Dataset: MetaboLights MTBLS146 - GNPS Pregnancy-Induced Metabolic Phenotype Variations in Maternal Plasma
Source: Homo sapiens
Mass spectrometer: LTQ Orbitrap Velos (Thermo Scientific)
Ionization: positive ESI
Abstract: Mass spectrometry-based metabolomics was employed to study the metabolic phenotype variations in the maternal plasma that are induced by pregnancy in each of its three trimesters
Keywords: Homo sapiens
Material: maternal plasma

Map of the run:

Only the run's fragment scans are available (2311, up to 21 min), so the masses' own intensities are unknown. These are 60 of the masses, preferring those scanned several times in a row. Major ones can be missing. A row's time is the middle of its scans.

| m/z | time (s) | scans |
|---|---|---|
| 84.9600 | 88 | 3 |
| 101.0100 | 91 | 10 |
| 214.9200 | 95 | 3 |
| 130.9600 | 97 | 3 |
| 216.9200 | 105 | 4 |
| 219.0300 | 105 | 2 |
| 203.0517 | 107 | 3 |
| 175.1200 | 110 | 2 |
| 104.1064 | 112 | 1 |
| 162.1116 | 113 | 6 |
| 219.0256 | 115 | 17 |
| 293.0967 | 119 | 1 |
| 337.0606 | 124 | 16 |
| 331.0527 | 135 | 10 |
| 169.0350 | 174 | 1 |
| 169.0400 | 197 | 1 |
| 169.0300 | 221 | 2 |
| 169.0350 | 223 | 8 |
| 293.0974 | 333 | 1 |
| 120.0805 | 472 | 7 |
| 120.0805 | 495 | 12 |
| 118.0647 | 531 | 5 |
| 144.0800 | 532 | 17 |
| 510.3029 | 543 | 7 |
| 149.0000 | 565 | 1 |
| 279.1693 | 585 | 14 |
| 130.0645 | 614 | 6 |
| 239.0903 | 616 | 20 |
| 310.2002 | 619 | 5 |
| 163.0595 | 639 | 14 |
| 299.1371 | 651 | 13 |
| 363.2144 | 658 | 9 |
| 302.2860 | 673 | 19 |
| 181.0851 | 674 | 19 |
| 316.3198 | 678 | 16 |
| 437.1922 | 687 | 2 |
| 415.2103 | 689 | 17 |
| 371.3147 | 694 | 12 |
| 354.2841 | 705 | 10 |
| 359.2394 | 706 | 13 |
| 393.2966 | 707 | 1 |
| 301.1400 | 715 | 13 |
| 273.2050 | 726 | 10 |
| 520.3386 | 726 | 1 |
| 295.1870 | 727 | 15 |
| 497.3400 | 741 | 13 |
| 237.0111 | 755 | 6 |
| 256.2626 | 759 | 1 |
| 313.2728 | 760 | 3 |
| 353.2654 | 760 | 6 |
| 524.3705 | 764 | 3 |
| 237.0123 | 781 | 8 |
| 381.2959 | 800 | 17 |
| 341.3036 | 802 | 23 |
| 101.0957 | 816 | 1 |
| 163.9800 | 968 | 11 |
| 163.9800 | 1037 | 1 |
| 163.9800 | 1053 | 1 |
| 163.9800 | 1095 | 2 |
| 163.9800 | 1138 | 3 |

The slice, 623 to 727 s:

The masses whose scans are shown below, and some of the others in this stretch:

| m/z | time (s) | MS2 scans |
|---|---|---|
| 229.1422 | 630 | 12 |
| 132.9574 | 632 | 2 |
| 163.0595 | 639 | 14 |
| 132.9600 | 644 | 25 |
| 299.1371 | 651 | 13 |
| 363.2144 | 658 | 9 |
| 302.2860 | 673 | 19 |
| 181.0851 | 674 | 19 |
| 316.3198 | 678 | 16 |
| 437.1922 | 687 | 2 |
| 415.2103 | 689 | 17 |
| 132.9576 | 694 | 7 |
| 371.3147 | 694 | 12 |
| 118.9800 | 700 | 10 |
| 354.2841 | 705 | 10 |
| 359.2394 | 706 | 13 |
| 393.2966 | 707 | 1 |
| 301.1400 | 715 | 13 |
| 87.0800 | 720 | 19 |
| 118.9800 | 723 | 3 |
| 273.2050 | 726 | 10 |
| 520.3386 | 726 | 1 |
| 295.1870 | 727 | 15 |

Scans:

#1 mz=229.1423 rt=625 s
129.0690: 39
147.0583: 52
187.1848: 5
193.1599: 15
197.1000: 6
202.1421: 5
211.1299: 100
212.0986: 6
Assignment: Ion formula probably C12H21O4+. This scan alone may not settle the call.

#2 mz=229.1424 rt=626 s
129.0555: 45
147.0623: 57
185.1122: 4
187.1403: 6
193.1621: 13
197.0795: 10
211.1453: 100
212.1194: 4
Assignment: The ion is C12H21O4+. This scan alone may not settle the call. Much of the strong signal is not assigned to this ion.

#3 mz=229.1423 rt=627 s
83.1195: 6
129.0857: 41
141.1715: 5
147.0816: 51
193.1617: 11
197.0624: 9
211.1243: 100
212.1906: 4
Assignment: Ion formula probably C12H21O4+. This scan alone may not settle the call. Much of the strong signal is not assigned to this ion.

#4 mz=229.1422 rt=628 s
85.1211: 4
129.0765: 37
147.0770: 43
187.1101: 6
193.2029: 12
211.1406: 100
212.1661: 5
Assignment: Ion formula probably C12H21O4+. This scan alone may not settle the call. Much of the strong signal is not assigned to this ion.

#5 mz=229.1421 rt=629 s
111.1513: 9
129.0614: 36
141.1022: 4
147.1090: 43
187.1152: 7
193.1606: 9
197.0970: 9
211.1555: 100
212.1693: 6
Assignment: Ion formula probably C12H21O4+. This scan alone may not settle the call. Much of the strong signal is not assigned to this ion.

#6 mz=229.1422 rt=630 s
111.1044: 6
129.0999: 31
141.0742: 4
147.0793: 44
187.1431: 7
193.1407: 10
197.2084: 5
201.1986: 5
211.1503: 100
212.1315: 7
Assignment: Ion formula probably C12H21O4+. This scan alone may not settle the call. Much of the strong signal is not assigned to this ion.

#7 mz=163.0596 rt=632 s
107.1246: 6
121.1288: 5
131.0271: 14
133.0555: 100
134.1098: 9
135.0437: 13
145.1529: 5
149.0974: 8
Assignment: Ion formula probably C6H11O5+. This scan alone may not settle the call. Much of the strong signal is not assigned to this ion.

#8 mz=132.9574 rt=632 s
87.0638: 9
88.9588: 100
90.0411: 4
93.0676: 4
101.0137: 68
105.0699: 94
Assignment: Reads as inorganic or metal-containing ion. This scan alone may not settle the call.

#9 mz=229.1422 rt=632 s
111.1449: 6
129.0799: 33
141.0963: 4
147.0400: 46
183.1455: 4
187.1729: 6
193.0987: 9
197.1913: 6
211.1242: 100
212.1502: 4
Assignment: Ion formula probably C12H21O4+. This scan alone may not settle the call. Much of the strong signal is not assigned to this ion.

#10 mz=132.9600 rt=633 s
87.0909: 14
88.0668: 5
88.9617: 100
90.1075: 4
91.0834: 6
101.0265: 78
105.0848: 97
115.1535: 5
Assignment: Reads as inorganic or metal-containing ion. This scan alone may not settle the call.

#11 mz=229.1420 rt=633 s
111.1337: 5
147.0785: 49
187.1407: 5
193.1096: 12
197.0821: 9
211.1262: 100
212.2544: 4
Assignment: Ion formula probably C12H21O4+. This scan alone may not settle the call. Much of the strong signal is not assigned to this ion.

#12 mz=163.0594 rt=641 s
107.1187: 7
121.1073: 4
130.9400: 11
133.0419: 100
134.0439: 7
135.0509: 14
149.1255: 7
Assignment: Ion formula probably C6H11O5+. This scan alone may not settle the call. Much of the strong signal is not assigned to this ion.

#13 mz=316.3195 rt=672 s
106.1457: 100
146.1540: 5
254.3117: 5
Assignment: Ion formula probably C19H42NO2+. This scan alone may not settle the call. Much of the strong signal is not assigned to this ion.

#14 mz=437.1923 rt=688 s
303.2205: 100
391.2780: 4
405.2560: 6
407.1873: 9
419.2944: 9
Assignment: Ion formula probably C24H30NaO6+. Another ion of the same compound would help confirm this. Much of the strong signal is not assigned to this ion.

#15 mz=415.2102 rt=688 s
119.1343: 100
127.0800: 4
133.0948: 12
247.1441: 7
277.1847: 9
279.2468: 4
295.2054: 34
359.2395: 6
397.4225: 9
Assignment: Ion formula probably C24H31O6+. This scan alone may not settle the call. Much of the strong signal is not assigned to this ion.

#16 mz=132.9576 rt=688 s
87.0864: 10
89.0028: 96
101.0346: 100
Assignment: Reads as inorganic or metal-containing ion. This scan alone may not settle the call.

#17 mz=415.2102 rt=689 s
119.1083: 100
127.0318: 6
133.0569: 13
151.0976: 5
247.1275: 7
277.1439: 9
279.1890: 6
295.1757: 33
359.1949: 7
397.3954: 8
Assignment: Ion formula probably C24H31O6+. This scan alone may not settle the call. Much of the strong signal is not assigned to this ion.

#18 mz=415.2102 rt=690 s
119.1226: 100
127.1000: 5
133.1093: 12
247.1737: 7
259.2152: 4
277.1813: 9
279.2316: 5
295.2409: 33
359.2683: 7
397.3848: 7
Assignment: Ion formula probably C24H31O6+. This scan alone may not settle the call. Much of the strong signal is not assigned to this ion.

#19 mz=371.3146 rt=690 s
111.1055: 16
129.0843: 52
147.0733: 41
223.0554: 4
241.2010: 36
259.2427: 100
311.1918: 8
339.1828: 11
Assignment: Ion formula probably C22H43O4+. This scan alone may not settle the call. Much of the strong signal is not assigned to this ion.

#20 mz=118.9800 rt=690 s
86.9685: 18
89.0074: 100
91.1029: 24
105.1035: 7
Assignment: Reads as inorganic or metal-containing ion. This scan alone may not settle the call.

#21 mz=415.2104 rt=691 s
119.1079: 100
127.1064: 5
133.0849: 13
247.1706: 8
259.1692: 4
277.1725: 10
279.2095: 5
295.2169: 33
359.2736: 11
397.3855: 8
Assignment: Ion formula probably C24H31O6+. This scan alone may not settle the call.
Peak assignments: m/z 119.1079 C6H15O2+; m/z 247.1706 C16H23O2+; m/z 259.1692 C17H23O2+; m/z 279.2095 C21H27+

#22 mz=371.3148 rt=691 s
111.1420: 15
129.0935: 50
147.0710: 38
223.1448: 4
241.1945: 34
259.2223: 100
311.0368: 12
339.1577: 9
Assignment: Ion formula probably C22H43O4+. This scan alone may not settle the call. Much of the strong signal is not assigned to this ion.

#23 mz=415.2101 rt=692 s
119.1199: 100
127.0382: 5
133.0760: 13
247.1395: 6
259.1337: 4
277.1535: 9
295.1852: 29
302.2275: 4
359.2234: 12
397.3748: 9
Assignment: Ion formula probably C24H31O6+. This scan alone may not settle the call. Much of the strong signal is not assigned to this ion.

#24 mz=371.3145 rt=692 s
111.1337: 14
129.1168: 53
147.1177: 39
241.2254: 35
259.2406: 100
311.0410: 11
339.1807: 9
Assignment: Ion formula probably C22H43O4+. This scan alone may not settle the call.
Peak assignments: m/z 147.1177 C11H15+; m/z 259.2406 C19H31+

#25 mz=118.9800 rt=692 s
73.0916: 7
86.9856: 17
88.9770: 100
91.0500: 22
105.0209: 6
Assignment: Reads as inorganic or metal-containing ion. This scan alone may not settle the call.

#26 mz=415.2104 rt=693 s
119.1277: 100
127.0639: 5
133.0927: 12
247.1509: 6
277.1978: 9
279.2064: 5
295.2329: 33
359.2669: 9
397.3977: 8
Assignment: Ion formula probably C24H31O6+. This scan alone may not settle the call. Much of the strong signal is not assigned to this ion.

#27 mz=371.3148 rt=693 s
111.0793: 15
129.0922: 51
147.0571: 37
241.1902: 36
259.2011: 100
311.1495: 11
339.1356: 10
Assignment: Ion formula probably C22H43O4+. This scan alone may not settle the call. Much of the strong signal is not assigned to this ion.

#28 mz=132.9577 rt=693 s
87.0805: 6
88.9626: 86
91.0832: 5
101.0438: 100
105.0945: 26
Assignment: Reads as inorganic or metal-containing ion. This scan alone may not settle the call.

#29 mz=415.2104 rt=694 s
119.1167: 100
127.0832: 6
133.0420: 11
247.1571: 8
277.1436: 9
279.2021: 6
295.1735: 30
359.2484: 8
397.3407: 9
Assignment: Ion formula probably C24H31O6+. This scan alone may not settle the call. Much of the strong signal is not assigned to this ion.

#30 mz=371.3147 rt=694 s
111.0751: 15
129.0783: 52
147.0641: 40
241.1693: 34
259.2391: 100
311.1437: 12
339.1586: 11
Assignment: Ion formula probably C22H43O4+. This scan alone may not settle the call. Much of the strong signal is not assigned to this ion.

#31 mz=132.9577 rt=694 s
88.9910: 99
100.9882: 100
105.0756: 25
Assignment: Reads as inorganic or metal-containing ion. This scan alone may not settle the call.

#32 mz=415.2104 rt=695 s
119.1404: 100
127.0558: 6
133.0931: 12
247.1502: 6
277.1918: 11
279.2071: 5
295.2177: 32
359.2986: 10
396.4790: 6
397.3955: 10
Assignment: Ion formula probably C24H31O6+. This scan alone may not settle the call. Much of the strong signal is not assigned to this ion.

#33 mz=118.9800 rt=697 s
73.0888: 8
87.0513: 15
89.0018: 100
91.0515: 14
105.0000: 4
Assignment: Reads as inorganic or metal-containing ion. This scan alone may not settle the call.

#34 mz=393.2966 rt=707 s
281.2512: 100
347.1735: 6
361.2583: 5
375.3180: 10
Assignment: Ion formula probably C22H42NaO4+. Another ion of the same compound would help confirm this. Much of the strong signal is not assigned to this ion.

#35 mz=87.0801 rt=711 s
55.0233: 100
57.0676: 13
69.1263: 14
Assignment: Ion formula probably C5H11O+. This scan alone may not settle the call. Much of the strong signal is not assigned to this ion.

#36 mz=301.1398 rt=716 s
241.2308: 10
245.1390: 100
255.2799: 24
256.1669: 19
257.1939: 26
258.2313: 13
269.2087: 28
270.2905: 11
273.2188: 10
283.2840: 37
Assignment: Ion formula probably C16H22NaO4+. Another ion of the same compound would help confirm this. Much of the strong signal is not assigned to this ion.

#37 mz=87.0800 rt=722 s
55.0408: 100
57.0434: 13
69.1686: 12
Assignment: The ion is C5H11O+. This scan alone may not settle the call. Much of the strong signal is not assigned to this ion.

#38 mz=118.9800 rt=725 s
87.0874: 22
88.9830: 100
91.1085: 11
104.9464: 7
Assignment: Reads as inorganic or metal-containing ion. This scan alone may not settle the call.

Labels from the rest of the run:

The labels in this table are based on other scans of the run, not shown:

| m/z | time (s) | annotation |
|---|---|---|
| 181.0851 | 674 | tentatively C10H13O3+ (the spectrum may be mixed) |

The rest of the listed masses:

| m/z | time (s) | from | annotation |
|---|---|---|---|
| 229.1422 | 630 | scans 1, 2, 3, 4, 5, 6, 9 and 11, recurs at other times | tentatively C12H21O4+ (perhaps background, or a peak's tail) |
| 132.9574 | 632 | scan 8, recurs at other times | probably an inorganic or metal-containing ion (perhaps background, or a peak's tail) |
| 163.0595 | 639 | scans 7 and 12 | tentatively C6H11O5+ (the spectrum may be mixed) |
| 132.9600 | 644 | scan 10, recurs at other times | probably an inorganic or metal-containing ion (perhaps background, or a peak's tail) |
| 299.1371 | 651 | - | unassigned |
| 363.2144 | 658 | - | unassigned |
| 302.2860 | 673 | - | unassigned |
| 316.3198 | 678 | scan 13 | tentatively C19H42NO2+ (the spectrum may be mixed) |
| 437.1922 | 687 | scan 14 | tentatively C24H30NaO6+ (the spectrum may be mixed) |
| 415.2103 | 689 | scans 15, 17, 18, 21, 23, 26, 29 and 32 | tentatively C24H31O6+ (the spectrum may be mixed) |
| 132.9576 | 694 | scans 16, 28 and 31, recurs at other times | probably an inorganic or metal-containing ion (perhaps background, or a peak's tail) |
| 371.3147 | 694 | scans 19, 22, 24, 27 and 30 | tentatively C22H43O4+ (the spectrum may be mixed) |
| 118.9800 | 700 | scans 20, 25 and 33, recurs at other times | probably an inorganic or metal-containing ion (perhaps background, or a peak's tail) |
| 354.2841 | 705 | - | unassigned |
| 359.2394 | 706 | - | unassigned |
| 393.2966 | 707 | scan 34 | tentatively C22H42NaO4+ (the spectrum may be mixed) |
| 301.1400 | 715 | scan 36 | tentatively C16H22NaO4+ (the spectrum may be mixed) |
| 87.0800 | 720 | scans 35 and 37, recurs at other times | tentatively C5H11O+ (the spectrum may be mixed) (perhaps background, or a peak's tail) |
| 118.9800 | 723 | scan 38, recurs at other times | probably an inorganic or metal-containing ion (perhaps background, or a peak's tail) |
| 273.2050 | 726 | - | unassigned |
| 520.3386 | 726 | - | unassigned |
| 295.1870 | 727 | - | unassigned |